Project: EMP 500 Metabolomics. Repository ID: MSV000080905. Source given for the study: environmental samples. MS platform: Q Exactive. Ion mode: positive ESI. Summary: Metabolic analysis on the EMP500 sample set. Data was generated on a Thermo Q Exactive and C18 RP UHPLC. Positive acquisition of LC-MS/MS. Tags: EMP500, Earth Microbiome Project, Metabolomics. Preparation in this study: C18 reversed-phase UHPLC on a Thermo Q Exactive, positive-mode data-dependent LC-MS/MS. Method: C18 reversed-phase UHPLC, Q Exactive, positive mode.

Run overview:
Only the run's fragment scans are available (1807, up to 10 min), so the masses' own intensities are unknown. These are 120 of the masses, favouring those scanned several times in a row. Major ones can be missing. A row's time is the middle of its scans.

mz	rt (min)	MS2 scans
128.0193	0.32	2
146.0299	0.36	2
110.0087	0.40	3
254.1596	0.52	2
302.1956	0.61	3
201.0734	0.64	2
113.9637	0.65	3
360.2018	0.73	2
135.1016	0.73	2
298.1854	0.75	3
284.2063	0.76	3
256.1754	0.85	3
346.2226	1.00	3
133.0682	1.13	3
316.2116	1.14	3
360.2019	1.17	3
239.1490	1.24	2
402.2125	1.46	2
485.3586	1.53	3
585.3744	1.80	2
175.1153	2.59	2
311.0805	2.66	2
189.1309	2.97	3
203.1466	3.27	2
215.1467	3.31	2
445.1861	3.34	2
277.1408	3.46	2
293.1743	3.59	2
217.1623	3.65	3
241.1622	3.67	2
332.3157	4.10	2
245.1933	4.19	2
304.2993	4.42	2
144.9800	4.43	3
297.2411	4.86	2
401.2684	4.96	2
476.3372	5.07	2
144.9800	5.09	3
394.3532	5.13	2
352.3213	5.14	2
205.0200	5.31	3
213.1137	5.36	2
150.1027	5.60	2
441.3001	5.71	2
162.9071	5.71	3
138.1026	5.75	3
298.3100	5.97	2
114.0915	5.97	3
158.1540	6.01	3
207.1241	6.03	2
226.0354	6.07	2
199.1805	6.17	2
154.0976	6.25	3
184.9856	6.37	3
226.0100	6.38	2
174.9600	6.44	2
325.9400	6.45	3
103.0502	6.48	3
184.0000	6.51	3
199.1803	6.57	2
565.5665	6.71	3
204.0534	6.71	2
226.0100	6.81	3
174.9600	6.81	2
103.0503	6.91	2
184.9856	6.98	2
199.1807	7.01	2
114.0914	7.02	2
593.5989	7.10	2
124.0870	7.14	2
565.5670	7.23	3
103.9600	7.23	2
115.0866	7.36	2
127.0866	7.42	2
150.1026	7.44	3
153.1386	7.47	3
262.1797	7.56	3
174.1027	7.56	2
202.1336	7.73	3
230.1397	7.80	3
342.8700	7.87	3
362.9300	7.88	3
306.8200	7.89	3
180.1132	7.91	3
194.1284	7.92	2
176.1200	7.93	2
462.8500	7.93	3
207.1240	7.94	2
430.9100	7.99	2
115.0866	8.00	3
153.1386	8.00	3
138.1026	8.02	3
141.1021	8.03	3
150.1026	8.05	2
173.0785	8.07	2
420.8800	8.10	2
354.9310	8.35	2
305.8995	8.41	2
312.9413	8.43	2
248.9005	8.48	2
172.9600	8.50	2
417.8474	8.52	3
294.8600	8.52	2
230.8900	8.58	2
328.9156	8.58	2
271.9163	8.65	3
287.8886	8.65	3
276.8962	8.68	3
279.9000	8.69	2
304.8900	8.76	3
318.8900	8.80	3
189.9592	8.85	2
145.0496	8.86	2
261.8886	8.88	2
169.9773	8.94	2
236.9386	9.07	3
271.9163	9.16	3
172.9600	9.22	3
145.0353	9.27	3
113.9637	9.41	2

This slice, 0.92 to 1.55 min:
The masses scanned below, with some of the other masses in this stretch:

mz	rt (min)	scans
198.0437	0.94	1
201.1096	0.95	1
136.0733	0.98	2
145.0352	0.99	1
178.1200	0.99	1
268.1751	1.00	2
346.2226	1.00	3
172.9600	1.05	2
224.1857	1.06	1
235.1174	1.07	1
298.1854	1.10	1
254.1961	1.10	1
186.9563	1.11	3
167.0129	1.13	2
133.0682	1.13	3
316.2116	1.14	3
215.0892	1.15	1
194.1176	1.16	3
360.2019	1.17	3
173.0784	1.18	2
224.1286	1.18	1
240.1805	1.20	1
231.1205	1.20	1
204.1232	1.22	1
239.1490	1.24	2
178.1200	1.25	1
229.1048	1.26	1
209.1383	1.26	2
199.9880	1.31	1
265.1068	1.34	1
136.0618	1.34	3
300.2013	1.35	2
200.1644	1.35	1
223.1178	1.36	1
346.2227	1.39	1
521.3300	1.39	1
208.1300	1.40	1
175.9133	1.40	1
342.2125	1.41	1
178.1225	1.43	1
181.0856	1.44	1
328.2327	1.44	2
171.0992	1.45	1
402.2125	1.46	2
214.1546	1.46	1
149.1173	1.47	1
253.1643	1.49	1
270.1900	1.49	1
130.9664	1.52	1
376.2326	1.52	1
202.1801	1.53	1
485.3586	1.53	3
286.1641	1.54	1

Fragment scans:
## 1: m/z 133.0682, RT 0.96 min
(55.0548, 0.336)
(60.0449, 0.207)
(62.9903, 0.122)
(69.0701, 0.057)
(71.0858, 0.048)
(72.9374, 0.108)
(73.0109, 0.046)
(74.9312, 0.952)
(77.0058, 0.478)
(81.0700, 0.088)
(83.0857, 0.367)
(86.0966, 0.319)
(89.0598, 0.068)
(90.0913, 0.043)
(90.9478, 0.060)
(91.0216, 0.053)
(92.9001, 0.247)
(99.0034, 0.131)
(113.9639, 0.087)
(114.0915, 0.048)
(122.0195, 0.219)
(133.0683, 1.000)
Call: Mass differences fit C4H8 to 77.0058. Fragments with one fitting formula: 83.0857 C6H11+, 71.0858 C5H11+, 69.0701 C5H9+, 55.0548 C4H7+. No formula scored well. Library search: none.

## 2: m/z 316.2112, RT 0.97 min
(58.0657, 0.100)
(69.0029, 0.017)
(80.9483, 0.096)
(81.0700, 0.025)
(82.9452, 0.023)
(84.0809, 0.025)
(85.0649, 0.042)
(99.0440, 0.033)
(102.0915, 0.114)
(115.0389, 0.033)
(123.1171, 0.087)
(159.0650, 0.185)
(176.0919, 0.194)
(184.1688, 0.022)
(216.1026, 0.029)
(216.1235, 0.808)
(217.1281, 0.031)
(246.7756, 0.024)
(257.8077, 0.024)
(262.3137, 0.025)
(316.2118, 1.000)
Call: [M+H]+ of C16H29NO5; best candidate, uncertain: COC(=O)CCC(=O)OCCN1C(C)(C)CC(O)CC1(C)C. Confidence 0.64.
Candidates for C16H29NO5 [M+H]+, with the chance of each: COC(=O)CCC(=O)OCCN1C(C)(C)CC(O)CC1(C)C, p=0.64; C=C(CC(=O)OC)OOCCN1C(C)(C)CC(O)CC1(C)C, p=0.06; COC(=O)CCC(=O)OCCN1C(C)(C)CCC(O)C1(C)C, p=0.03; other, p=0.27
Assigned peaks: 316.2118: precursor; 216.1235: C10H18NO4+; 176.0919: C7H14NO4+; 159.0650: C7H11O4+; 123.1171: C9H15+; 115.0389: C5H7O3+; 102.0915: C5H12NO+; 99.0440: C5H7O2+; 85.0649: C5H9O+; 58.0657: C3H8N+

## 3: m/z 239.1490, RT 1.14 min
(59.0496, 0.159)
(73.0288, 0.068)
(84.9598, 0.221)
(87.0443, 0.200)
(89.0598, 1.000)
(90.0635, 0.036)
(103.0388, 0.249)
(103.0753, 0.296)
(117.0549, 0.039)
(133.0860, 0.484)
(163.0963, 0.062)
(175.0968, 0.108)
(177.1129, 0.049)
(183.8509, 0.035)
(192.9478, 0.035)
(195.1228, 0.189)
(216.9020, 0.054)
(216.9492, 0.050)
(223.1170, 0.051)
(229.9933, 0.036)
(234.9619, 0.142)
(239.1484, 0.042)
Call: [M+H]+ of C10H22O6; best candidate, uncertain: pentaethylene glycol, OCCOCCOCCOCCOCCO. Confidence 0.51. Class: Organooxygen compounds.
Candidates for C10H22O6 [M+H]+, with the chance of each: pentaethylene glycol, OCCOCCOCCOCCOCCO, p=0.51; 2-[2-[2-(2,2-dimethoxyethoxy)ethoxy]ethoxy]ethanol, COC(COCCOCCOCCO)OC, p=0.08; COCOCCOCCOCCOCCO (in silico), p=0.04; other, p=0.37
Assigned peaks: 239.1484: precursor; 223.1170: C9H19O6+; 195.1228: C8H19O5+; 177.1129: C8H17O4+; 175.0968: C8H15O4+; 163.0963: C7H15O4+; 133.0860: C6H13O3+; 103.0753: C5H11O2+; 103.0388: C4H7O3+; 89.0598: C4H9O2+; 87.0443: C4H7O2+; 73.0288: C3H5O2+; 59.0496: C3H7O+

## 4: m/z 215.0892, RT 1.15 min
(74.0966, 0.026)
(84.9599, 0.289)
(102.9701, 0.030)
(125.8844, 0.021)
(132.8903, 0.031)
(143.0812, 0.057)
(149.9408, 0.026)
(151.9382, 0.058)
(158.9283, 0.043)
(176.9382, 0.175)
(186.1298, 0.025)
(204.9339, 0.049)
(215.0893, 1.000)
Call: Reads as inorganic or metal-containing ion. Confidence 0.80.

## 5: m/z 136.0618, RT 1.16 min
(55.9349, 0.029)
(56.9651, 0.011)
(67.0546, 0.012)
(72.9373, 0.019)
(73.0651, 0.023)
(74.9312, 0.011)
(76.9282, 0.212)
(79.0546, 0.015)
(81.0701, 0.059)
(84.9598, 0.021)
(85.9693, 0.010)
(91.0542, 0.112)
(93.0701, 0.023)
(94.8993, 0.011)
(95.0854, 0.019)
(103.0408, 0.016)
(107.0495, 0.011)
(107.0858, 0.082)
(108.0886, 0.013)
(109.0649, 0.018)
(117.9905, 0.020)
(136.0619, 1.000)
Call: Tentative composition C5H6N5+. This scan alone may not settle the call.

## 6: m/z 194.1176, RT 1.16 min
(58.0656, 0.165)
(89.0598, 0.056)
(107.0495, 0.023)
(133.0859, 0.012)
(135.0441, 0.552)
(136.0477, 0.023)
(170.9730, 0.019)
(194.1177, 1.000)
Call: C11H16NO2+; most likely C11H16NO2 as [M]+. No structure assigned. Confidence 0.87.
Candidates for C11H16NO2 [M]+, with the chance of each: (4-carboxyphenyl)methyl-trimethylazanium, C[N+](C)(C)Cc1ccc(C(=O)O)cc1, p=0.57; (3-carboxyphenyl)methyl-trimethylazanium, C[N+](C)(C)Cc1cccc(C(=O)O)c1, p=0.06; other, p=0.37
Assigned peaks: 194.1177: precursor; 135.0441: C8H7O2+; 107.0495: C7H7O+; 58.0656: C3H8N+

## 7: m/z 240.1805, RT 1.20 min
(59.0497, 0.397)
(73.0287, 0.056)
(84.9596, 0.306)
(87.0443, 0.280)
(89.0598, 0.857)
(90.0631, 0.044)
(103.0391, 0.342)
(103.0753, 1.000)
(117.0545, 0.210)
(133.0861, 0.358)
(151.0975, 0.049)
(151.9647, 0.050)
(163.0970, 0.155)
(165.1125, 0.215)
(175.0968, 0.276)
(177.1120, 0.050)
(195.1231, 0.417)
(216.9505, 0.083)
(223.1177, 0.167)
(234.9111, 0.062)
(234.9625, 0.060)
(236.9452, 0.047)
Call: Likely Tetraglyme, COCCOCCOCCOCCOC (C10H22O5, [M+NH4]+). Confidence 0.87.
Candidates for C10H22O5 [M+NH4]+, with the chance of each: Tetraglyme, COCCOCCOCCOCCOC, p=0.87; other, p=0.13
Assigned peaks: 195.1231: C8H19O5+; 177.1120: C8H17O4+ from *COCCOCCOCCOC; 165.1125: C7H17O4+ from *OCCOCCOCCOC; 163.0970: C7H15O4+ from *OCCOCCOCCOC; 151.0975: C6H15O4+; 117.0545: C5H9O3+; 103.0753: C5H11O2+ from *CCOCCOC; 103.0391: C4H7O3+; 89.0598: C4H9O2+ from *COCCOC; 87.0443: C4H7O2+; 73.0287: C3H5O2+; 59.0497: C3H7O+

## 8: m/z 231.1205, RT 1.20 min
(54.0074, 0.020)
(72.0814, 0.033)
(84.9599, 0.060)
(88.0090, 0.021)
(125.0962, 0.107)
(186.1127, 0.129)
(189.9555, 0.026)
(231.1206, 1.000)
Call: Composition C9H20NaO5+; not identified further. This ion alone may not settle the call.

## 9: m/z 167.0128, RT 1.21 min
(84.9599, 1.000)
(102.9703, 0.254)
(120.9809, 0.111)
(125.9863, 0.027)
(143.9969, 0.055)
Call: Reads as inorganic or metal-containing ion. Confidence 0.80.

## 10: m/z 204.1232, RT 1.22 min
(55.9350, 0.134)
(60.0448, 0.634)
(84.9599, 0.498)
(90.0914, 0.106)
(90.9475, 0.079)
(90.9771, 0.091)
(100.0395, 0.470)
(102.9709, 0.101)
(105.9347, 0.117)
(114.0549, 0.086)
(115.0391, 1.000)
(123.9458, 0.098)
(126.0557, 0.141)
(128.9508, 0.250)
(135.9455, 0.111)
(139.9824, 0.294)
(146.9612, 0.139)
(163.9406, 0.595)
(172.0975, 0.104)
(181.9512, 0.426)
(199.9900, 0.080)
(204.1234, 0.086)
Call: Composition C9H18NO4+; not identified further. Some main peaks are unassigned, so the spectrum may be mixed.

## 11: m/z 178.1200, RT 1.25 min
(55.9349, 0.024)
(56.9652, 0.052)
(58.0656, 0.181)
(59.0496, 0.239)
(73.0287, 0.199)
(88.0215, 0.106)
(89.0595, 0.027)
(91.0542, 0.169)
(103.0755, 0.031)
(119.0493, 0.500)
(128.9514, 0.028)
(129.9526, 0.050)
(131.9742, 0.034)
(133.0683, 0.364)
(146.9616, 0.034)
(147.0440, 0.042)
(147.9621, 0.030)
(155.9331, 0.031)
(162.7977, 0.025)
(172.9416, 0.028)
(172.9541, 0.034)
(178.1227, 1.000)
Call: C11H16NO+; most likely C11H15NO as [M+H]+. No structure assigned. Confidence 0.90.
Assigned peaks: 178.1227: precursor; 119.0493: C8H7O+; 91.0542: C7H7+; 59.0496: C3H7O+; 58.0656: C3H8N+

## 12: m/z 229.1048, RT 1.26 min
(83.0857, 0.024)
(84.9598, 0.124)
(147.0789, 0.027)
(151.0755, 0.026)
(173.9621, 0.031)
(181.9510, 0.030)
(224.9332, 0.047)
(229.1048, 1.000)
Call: Tentative composition C9H18NaO5+. This ion alone may not settle the call.

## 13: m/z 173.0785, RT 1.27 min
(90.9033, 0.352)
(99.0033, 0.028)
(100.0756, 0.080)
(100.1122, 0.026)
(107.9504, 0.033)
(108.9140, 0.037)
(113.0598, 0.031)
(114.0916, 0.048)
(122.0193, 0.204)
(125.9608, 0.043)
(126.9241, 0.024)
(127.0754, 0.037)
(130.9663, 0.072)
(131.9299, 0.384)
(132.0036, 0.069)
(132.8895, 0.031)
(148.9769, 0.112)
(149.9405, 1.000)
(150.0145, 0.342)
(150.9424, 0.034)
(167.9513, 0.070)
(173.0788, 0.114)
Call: Tentative composition C6H14NaO4+. This scan alone may not settle the call. Some main peaks are unassigned, so the spectrum may be mixed.

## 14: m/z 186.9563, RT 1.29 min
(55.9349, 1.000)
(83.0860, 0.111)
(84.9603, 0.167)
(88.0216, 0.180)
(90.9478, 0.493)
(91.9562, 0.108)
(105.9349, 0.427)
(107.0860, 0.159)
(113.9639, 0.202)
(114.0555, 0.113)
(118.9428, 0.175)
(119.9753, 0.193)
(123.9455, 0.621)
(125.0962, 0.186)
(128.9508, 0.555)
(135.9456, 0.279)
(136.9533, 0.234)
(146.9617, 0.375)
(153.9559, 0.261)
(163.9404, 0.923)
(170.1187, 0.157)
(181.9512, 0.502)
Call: Reads as inorganic or metal-containing ion. Confidence 0.80.

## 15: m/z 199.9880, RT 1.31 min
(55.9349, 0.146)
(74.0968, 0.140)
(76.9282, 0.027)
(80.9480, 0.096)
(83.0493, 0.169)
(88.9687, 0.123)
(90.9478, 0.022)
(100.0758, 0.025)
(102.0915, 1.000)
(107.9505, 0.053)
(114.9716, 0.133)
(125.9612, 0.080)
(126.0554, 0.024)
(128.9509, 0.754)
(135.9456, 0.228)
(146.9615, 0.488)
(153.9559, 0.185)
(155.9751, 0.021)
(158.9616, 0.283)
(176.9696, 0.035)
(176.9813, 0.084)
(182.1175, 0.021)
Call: Reads as inorganic or metal-containing ion. Confidence 0.80.

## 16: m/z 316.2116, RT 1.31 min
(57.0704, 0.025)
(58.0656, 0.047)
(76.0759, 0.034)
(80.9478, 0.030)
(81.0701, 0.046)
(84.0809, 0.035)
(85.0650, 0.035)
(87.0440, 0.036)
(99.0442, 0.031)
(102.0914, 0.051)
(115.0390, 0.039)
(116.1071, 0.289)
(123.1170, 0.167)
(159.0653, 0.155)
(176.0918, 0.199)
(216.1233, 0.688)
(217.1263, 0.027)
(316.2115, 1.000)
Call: [M+H]+ of C16H29NO5; best candidate, uncertain: COC(=O)CCC(=O)OCCN1C(C)(C)CC(O)CC1(C)C. Confidence 0.66.
Candidates for C16H29NO5 [M+H]+, with the chance of each: COC(=O)CCC(=O)OCCN1C(C)(C)CC(O)CC1(C)C, p=0.66; C=C(CC(=O)OC)OOCCN1C(C)(C)CC(O)CC1(C)C, p=0.07; COC(=O)CCC(=O)OCCN1C(C)(C)CCC(O)C1(C)C, p=0.03; other, p=0.24
Assigned peaks: 316.2115: precursor; 216.1233: C10H18NO4+; 176.0918: C7H14NO4+; 159.0653: C7H11O4+; 123.1170: C9H15+; 116.1071: C6H14NO+; 115.0390: C5H7O3+; 102.0914: C5H12NO+; 99.0442: C5H7O2+; 87.0440: C4H7O2+; 85.0650: C5H9O+; 84.0809: C5H10N+; 81.0701: C6H9+; 76.0759: C3H10NO+; 58.0656: C3H8N+

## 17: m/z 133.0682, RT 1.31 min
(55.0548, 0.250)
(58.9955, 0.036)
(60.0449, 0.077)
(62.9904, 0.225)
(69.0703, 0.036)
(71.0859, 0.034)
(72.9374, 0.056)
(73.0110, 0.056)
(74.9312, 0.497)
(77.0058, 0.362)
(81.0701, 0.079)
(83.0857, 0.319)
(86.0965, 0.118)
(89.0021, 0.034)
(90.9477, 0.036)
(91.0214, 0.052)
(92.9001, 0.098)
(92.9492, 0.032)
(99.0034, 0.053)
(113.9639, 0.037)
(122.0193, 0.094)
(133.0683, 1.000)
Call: Mass differences fit C3H6 to 91.0214, C4H8 to 77.0058. Fragments with one fitting formula: 83.0857 C6H11+, 71.0859 C5H11+, 69.0703 C5H9+, 55.0548 C4H7+. No formula scored well. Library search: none.

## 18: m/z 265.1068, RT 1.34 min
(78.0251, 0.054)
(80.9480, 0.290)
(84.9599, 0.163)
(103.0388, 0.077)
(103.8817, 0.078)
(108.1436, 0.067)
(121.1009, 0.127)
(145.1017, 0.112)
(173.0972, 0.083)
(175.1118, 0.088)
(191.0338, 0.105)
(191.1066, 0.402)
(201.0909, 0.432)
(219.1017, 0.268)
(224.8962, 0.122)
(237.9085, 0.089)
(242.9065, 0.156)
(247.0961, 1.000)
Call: Composition C14H17O5+; not identified further. Confidence 0.99.
Assigned peaks: 247.0961: C14H15O4+; 219.1017: C13H15O3+; 201.0909: C13H13O2+; 191.1066: C12H15O2+; 191.0338: C10H7O4+; 175.1118: C12H15O+; 173.0972: C12H13O+; 145.1017: C11H13+; 121.1009: C9H13+; 103.0388: C4H7O3+

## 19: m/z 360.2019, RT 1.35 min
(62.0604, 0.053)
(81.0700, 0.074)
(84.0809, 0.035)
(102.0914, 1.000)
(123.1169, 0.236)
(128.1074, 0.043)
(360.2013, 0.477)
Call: C17H30NO7+; most likely C17H29NO7 as [M+H]+. No structure assigned. Confidence 0.92.
Candidates for C17H29NO7 [M+H]+, with the chance of each: CC1(C)CC(OC(=O)CC(CC(=O)O)C(=O)O)CC(C)(C)N1CCO (in silico), p=0.13; other, p=0.87
Assigned peaks: 360.2013: precursor; 128.1074: C7H14NO+; 123.1169: C9H15+; 102.0914: C5H12NO+; 81.0700: C6H9+; 62.0604: C2H8NO+

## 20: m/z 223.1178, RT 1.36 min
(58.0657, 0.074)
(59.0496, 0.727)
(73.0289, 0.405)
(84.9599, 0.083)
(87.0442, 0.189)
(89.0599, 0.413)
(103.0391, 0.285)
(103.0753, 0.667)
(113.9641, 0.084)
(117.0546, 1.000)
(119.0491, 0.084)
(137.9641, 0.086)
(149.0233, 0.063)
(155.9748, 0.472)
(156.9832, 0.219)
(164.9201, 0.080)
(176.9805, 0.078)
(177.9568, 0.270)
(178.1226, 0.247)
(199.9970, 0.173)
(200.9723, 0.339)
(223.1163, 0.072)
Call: C9H19O6+; most likely C9H18O6 as [M+H]+. No structure assigned. Confidence 0.99.
Assigned peaks: 223.1163: precursor; 119.0491: C8H7O+; 117.0546: C5H9O3+; 103.0753: C5H11O2+; 103.0391: C4H7O3+; 89.0599: C4H9O2+; 87.0442: C4H7O2+; 73.0289: C3H5O2+; 59.0496: C3H7O+

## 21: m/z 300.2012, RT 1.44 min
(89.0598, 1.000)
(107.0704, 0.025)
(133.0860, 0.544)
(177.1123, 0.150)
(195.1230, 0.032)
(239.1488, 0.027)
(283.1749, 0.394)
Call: Hexaethylene glycol, OCCOCCOCCOCCOCCOCCO; C12H26O7, [M+NH4]+. No standard was run. Confidence 0.95. Class: Organooxygen compounds.
Candidates for C12H26O7 [M+NH4]+, with the chance of each: Hexaethylene glycol, OCCOCCOCCOCCOCCOCCO, p=0.95; other, p=0.05
Assigned peaks: 283.1749: C12H27O7+; 133.0860: C6H13O3+ from *CCOCCOCCO; 89.0598: C4H9O2+ from *CCOCCO

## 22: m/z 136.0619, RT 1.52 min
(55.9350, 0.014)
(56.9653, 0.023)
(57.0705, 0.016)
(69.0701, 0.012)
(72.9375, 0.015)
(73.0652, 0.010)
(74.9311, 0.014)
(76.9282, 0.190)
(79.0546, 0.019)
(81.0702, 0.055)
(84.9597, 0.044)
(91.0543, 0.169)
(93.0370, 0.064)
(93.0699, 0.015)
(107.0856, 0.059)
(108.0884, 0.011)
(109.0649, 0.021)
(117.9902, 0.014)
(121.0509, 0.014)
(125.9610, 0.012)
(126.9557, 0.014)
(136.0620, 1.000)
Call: Tentative composition C5H6N5+. This scan alone may not settle the call.

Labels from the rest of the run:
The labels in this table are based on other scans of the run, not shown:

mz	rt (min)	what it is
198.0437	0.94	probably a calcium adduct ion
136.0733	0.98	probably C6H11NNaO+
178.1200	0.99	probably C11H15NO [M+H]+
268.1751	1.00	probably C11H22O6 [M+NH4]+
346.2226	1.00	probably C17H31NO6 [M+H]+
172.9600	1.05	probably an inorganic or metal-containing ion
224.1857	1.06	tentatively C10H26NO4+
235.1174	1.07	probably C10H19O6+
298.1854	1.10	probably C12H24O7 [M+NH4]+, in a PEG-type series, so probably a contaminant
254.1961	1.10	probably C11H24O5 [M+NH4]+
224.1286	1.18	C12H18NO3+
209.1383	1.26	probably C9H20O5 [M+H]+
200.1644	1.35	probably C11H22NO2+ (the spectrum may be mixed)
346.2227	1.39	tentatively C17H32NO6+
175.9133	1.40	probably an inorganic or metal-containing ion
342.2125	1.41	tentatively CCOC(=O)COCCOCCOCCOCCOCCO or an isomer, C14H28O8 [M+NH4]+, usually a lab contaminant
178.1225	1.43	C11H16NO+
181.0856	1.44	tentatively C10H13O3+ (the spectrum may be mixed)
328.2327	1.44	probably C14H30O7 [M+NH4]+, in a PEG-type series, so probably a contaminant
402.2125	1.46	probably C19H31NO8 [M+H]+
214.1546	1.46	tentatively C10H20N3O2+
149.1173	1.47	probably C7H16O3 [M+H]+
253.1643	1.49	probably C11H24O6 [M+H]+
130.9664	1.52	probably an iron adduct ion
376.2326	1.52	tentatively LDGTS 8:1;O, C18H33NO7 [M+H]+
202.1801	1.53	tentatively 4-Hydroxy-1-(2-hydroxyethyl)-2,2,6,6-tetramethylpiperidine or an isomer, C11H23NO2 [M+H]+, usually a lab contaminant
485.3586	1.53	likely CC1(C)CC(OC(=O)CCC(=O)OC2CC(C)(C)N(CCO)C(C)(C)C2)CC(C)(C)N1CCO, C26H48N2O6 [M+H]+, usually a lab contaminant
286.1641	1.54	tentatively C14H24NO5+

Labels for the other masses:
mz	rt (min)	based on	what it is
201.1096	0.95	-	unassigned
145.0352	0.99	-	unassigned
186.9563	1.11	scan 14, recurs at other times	probably an inorganic or metal-containing ion (perhaps background, or a peak's tail)
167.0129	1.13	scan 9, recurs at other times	probably an inorganic or metal-containing ion (perhaps background, or a peak's tail)
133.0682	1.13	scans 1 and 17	unassigned
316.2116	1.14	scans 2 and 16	tentatively COC(=O)CCC(=O)OCCN1C(C)(C)CC(O)CC1(C)C, C16H29NO5 [M+H]+, usually a lab contaminant
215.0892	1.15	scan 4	probably an inorganic or metal-containing ion
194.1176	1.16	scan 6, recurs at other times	probably C11H16NO2 [M]+ (perhaps background, or a peak's tail)
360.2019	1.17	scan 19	probably C17H29NO7 [M+H]+
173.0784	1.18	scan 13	tentatively C6H14NaO4+ (the spectrum may be mixed)
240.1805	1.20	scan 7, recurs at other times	likely Tetraglyme, C10H22O5 [M+NH4]+, usually a lab contaminant (perhaps background, or a peak's tail)
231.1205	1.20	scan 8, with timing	probably [M+Na]+ of the molecule that gives 209.1383 (C9H20O5)
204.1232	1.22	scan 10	probably C9H18NO4+ (the spectrum may be mixed)
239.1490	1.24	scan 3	tentatively pentaethylene glycol, C10H22O6 [M+H]+, usually a lab contaminant
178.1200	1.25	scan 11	probably C11H15NO [M+H]+
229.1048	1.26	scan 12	tentatively C9H18NaO5+
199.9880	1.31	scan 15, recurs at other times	probably an inorganic or metal-containing ion (perhaps background, or a peak's tail)
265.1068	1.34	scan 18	C14H17O5+
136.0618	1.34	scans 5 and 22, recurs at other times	tentatively C5H6N5+ (perhaps background, or a peak's tail)
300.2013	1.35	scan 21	Hexaethylene glycol, C12H26O7 [M+NH4]+, usually a lab contaminant
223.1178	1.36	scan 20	probably C9H18O6 [M+H]+
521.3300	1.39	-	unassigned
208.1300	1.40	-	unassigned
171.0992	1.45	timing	probably [M+Na]+ of the molecule that gives 149.1173 (C7H16O3)
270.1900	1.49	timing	probably [M+NH4]+ of the molecule that gives 253.1643 (C11H24O6)

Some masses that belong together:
- At 1.26 min, 2 masses probably come from one molecule, C9H20O5: 209.1383 [M+H]+ and 231.1205 [M+Na]+.
- At 1.47 min, 2 masses probably come from one molecule, C7H16O3: 149.1173 [M+H]+ and 171.0992 [M+Na]+.
- At 1.49 min, 2 masses probably come from one molecule, C11H24O6: 253.1643 [M+H]+ and 270.1900 [M+NH4]+.